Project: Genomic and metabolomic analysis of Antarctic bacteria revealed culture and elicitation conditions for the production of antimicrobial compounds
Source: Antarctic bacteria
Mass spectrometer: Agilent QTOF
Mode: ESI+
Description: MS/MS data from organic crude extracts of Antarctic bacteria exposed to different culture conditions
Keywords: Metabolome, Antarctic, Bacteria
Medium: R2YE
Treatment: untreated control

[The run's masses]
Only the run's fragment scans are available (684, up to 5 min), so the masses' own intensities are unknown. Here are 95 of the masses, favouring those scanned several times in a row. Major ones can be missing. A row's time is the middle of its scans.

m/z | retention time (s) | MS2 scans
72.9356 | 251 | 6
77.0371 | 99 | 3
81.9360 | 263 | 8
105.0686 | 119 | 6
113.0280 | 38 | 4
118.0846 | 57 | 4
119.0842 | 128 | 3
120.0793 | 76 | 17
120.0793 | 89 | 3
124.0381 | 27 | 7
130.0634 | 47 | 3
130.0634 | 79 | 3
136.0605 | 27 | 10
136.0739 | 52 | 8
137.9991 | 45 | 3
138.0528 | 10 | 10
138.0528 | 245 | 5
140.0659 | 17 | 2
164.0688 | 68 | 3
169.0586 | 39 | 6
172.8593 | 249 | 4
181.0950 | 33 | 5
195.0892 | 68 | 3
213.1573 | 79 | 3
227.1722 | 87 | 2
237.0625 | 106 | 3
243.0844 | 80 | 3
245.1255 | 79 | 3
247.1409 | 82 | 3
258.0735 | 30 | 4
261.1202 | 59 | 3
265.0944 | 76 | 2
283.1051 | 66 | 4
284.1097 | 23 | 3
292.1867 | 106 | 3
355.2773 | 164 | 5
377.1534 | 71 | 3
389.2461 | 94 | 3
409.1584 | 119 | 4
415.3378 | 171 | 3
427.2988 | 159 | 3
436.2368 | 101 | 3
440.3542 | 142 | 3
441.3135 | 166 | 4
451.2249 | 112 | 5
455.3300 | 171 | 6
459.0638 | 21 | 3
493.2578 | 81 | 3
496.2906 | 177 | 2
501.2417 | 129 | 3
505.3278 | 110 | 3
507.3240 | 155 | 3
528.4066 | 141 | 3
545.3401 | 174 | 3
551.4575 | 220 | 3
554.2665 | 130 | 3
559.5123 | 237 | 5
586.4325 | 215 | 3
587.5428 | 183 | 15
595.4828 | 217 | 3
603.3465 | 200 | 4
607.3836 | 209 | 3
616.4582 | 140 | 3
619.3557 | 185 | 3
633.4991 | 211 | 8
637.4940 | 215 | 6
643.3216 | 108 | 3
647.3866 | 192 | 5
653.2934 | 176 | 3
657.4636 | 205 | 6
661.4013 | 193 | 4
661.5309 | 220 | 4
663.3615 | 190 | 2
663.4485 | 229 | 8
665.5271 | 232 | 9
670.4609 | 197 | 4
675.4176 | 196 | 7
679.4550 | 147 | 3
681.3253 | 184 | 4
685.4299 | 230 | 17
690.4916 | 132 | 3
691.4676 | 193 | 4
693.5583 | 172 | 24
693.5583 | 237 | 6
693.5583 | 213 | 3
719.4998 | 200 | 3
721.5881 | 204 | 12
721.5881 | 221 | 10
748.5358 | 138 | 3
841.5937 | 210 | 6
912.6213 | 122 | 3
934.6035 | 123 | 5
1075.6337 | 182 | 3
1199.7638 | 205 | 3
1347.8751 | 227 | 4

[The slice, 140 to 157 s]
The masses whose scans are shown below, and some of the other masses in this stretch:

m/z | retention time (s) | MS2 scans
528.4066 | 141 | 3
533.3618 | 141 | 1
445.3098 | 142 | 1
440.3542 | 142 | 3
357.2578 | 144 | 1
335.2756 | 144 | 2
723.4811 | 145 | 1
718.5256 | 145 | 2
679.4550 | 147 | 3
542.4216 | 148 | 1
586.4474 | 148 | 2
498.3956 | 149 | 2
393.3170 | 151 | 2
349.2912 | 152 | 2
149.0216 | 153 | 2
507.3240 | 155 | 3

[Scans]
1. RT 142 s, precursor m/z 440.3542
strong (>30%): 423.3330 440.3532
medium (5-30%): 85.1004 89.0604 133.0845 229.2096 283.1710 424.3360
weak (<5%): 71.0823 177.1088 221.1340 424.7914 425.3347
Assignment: Ion C22H50NO7+, likely [M+NH4]+ of C22H46O7; structure open. Class: Organooxygen compounds. A better scan would help confirm this.
Annotated peaks: 440.3532 = C22H50NO7+ precursor | 423.3330 = C22H47O7+ | 133.0845 = C6H13O3+ | 89.0604 = C4H9O2+ | 85.1004 = C6H13+
Ranked candidates for C22H46O7 [M+NH4]+: CCCCCCCCCCOCCOCCOCCOCCOCCOCCO 0.41 | CC(C)CCCCCCCOCCOCCOCCOCCOCCOCCO 0.05 | not listed 0.54

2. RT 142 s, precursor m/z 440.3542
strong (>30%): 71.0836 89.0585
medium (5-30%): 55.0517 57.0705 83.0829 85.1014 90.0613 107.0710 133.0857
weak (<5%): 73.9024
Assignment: Tentatively CCCCCCCCCCOCCOCCOCCOCCOCCOCCO or a related isomer (C22H46O7, [M+NH4]+). Class: Organooxygen compounds.
Annotated peaks: 133.0857 = C6H13O3+ | 107.0710 = C4H11O3+ | 89.0585 = C4H9O2+ | 85.1014 = C6H13+ | 57.0705 = C4H9+

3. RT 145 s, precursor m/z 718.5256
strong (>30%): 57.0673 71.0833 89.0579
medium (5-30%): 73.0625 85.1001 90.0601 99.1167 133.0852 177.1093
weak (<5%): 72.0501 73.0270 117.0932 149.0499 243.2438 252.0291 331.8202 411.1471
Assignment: Best ion formula, uncertain: C35H76NO13+. A better scan would help confirm this.
Annotated peaks: 133.0852 = C6H13O3+ | 99.1167 = C7H15+ | 89.0579 = C4H9O2+ | 85.1001 = C6H13+
Ranked candidates for C35H72O13 [M+NH4]+: CCCCCCCCCCCOCCOCCOCCOCCOCCOCCOCCOCCOCCOCCOCCOCCO 0.14 | not listed 0.86

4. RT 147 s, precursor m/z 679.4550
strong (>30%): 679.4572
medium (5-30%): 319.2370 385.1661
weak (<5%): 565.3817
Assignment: Best ion formula, uncertain: C33H68NaO12+. This ion alone may not settle the call.
Annotated peaks: 679.4572 = C33H68NaO12+ precursor | 385.1661 = C15H29O11+

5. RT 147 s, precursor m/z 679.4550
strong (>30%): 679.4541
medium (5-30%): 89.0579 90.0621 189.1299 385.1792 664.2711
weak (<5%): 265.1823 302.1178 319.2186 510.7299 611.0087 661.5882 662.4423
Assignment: Best ion formula, uncertain: C33H68NaO12+. This ion alone may not settle the call.

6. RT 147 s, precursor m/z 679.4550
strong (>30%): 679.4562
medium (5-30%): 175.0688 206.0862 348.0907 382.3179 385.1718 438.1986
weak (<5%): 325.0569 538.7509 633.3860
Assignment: Best ion formula, uncertain: C33H68NaO12+. This ion alone may not settle the call.

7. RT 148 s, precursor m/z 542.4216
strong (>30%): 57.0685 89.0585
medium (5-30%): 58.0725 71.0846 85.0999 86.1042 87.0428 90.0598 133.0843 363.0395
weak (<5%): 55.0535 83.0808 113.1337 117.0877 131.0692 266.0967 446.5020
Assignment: Tentatively CCCCCCCCCCCOCCOCCOCCOCCOCCOCCOCCOCCO or a related isomer (C27H56O9, [M+NH4]+). Class: Organooxygen compounds.
Annotated peaks: 133.0843 = C6H13O3+ | 131.0692 = C6H11O3+ | 113.1337 = C8H17+ | 89.0585 = C4H9O2+ | 87.0428 = C4H7O2+ | 85.0999 = C6H13+ | 71.0846 = C5H11+ | 57.0685 = C4H9+ | 55.0535 = C4H7+

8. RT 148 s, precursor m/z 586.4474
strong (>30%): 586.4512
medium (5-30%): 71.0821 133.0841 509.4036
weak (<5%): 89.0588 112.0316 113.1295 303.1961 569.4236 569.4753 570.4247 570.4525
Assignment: Ion formula C29H64NO10+; adduct and structure open. Class: Organooxygen compounds. A better scan would help confirm this.
Annotated peaks: 586.4512 = C29H64NO10+ precursor | 570.4247 = C28H60NO10+ | 569.4236 = C29H61O10+ | 509.4036 = C27H57O8+ | 303.1961 = C19H27O3+ | 133.0841 = C6H13O3+ | 89.0588 = C4H9O2+

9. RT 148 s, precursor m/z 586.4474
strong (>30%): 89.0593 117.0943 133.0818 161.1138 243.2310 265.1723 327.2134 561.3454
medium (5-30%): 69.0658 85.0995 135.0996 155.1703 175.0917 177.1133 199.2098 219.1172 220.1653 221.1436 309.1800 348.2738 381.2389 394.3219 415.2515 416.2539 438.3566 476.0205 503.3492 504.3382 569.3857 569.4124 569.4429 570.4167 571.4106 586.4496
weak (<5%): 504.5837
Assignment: Ion C29H64NO10+, likely [M+NH4]+ of C29H60O10; structure open. Much of the strong signal is not assigned to this ion.

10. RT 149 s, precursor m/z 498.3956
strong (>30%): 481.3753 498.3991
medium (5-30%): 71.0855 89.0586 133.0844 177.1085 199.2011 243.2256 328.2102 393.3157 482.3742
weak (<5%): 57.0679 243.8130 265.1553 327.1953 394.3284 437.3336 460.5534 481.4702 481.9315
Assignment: Ion C25H56NO8+, likely [M+NH4]+ of C25H52O8; structure open. Class: Organooxygen compounds. A better scan would help confirm this.
Annotated peaks: 498.3991 = C25H56NO8+ precursor | 481.3753 = C25H53O8+ | 394.3284 = C24H44NO3+ | 133.0844 = C6H13O3+ | 89.0586 = C4H9O2+ | 71.0855 = C5H11+
Ranked candidates for C25H52O8 [M+NH4]+: CCCCCCCCCCCOCCOCCOCCOCCOCCOCCOCCO 0.42 | not listed 0.58

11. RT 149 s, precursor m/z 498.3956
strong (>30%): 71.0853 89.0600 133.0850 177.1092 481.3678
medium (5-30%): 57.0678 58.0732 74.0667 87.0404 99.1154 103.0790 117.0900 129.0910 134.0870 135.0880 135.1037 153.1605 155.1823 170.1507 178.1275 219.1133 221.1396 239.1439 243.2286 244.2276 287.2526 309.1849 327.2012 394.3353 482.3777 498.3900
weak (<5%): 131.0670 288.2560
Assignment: Best ion formula, uncertain: C25H56NO8+.
Annotated peaks: 481.3678 = C25H53O8+ | 327.2012 = C14H31O8+ | 244.2276 = C14H30NO2+ | 243.2286 = C15H31O2+ | 133.0850 = C6H13O3+ | 129.0910 = C7H13O2+ | 117.0900 = C6H13O2+ | 99.1154 = C7H15+ | 89.0600 = C4H9O2+ | 71.0853 = C5H11+

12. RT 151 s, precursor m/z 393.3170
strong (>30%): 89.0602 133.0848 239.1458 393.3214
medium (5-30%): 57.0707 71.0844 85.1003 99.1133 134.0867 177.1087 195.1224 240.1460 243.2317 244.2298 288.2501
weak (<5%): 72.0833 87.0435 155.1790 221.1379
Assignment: Ion C21H45O6+, likely [M+H]+ of C21H44O6; structure open. Class: Organooxygen compounds.
Annotated peaks: 393.3214 = C21H45O6+ precursor | 243.2317 = C15H31O2+ | 239.1458 = C10H23O6+ | 195.1224 = C8H19O5+ | 155.1790 = C11H23+ | 87.0435 = C4H7O2+ | 85.1003 = C6H13+ | 71.0844 = C5H11+ | 57.0707 = C4H9+
Ranked candidates for C21H44O6 [M+H]+: 2-[2-[2-[2-(2-undecoxyethoxy)ethoxy]ethoxy]ethoxy]ethanol, CCCCCCCCCCCOCCOCCOCCOCCOCCO 0.18 | CCCCCCCCCC(C)OCCOCCOCCOCCOCCO 0.12 | not listed 0.70

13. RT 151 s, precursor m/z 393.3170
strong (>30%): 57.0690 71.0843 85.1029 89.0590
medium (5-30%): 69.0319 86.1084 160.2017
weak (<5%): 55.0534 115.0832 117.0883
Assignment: Tentatively 2-[2-[2-[2-(2-undecoxyethoxy)ethoxy]ethoxy]ethoxy]ethanol, CCCCCCCCCCCOCCOCCOCCOCCOCCO or a related isomer (C21H44O6, [M+H]+). Class: Organooxygen compounds.
Annotated peaks: 71.0843 = C5H11+ | 69.0319 = C4H5O+ | 57.0690 = C4H9+

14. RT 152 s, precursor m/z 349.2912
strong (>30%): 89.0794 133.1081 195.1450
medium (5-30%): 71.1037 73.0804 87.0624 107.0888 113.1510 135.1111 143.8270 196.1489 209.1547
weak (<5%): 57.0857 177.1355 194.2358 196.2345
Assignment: Ion formula C19H41O5+; adduct and structure open. A better scan would help confirm this.

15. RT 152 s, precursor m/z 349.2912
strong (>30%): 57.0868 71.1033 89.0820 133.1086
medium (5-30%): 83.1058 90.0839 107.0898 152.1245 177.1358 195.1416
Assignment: Ion formula C19H41O5+; adduct and structure open. A better scan would help confirm this. Much of the strong signal is not assigned to this ion.

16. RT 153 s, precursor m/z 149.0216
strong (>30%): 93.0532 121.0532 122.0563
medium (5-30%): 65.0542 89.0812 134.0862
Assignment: Best ion formula, uncertain: C8H5O3+. A better scan would help confirm this.

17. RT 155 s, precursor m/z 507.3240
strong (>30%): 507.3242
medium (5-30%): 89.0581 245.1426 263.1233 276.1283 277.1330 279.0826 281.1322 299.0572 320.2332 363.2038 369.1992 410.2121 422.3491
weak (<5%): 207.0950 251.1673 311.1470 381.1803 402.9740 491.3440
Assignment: Best ion formula, uncertain: C27H48NaO7+. This ion alone may not settle the call.

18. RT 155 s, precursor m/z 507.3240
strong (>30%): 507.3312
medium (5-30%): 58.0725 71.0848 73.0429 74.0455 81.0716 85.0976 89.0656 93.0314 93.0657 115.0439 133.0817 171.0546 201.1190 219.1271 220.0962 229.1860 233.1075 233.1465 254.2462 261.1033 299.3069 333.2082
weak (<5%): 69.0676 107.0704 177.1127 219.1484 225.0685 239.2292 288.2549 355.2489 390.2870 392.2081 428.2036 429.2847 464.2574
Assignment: Best ion formula, uncertain: C27H48NaO7+. This ion alone may not settle the call.

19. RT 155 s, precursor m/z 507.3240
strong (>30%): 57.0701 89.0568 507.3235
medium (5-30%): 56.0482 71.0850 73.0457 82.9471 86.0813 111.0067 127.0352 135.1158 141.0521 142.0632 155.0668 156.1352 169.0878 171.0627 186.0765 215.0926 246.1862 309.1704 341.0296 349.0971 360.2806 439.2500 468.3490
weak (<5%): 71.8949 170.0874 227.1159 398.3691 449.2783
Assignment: Best ion formula, uncertain: C27H48NaO7+. This ion alone may not settle the call.

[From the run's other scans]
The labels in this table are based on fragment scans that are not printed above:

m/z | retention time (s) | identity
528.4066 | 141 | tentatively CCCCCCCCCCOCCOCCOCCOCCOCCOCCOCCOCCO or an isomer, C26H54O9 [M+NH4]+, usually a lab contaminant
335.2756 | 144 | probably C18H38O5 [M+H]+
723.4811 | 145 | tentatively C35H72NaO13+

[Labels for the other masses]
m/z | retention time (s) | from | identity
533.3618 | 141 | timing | probably [M+Na]+ of the molecule that gives 528.4066 (tentatively CCCCCCCCCCOCCOCCOCCOCCOCCOCCOCCOCCO or an isomer), usually a lab contaminant
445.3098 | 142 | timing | probably [M+Na]+ of the molecule that gives 440.3542 (tentatively CCCCCCCCCCOCCOCCOCCOCCOCCOCCO or an isomer), usually a lab contaminant
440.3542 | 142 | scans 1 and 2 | tentatively CCCCCCCCCCOCCOCCOCCOCCOCCOCCO or an isomer, C22H46O7 [M+NH4]+, usually a lab contaminant
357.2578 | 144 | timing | probably [M+Na]+ of the molecule that gives 335.2756 (C18H38O5)
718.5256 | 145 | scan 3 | tentatively C35H76NO13+
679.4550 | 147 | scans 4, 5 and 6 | tentatively C33H68NaO12+
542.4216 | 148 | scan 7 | tentatively CCCCCCCCCCCOCCOCCOCCOCCOCCOCCOCCOCCO or an isomer, C27H56O9 [M+NH4]+, usually a lab contaminant
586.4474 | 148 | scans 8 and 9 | probably C29H60O10 [M+NH4]+ (the spectrum may be mixed)
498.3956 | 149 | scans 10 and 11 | probably C25H52O8 [M+NH4]+
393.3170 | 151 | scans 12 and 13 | tentatively 2-[2-[2-[2-(2-undecoxyethoxy)ethoxy]ethoxy]ethoxy]ethanol or an isomer, C21H44O6 [M+H]+, usually a lab contaminant
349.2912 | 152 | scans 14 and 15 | probably C19H41O5+
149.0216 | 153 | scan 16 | tentatively C8H5O3+
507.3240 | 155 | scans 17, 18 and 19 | tentatively C27H48NaO7+

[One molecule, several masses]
- At 141 s, 2 masses probably come from one molecule, tentatively CCCCCCCCCCOCCOCCOCCOCCOCCOCCOCCOCCO or an isomer (C26H54O9), usually a lab contaminant: 528.4066 [M+NH4]+ and 533.3618 [M+Na]+.
- At 142 s, 2 masses probably come from one molecule, tentatively CCCCCCCCCCOCCOCCOCCOCCOCCOCCO or an isomer (C22H46O7), usually a lab contaminant: 440.3542 [M+NH4]+ and 445.3098 [M+Na]+.
- At 144 s, 2 masses probably come from one molecule, C18H38O5: 335.2756 [M+H]+ and 357.2578 [M+Na]+.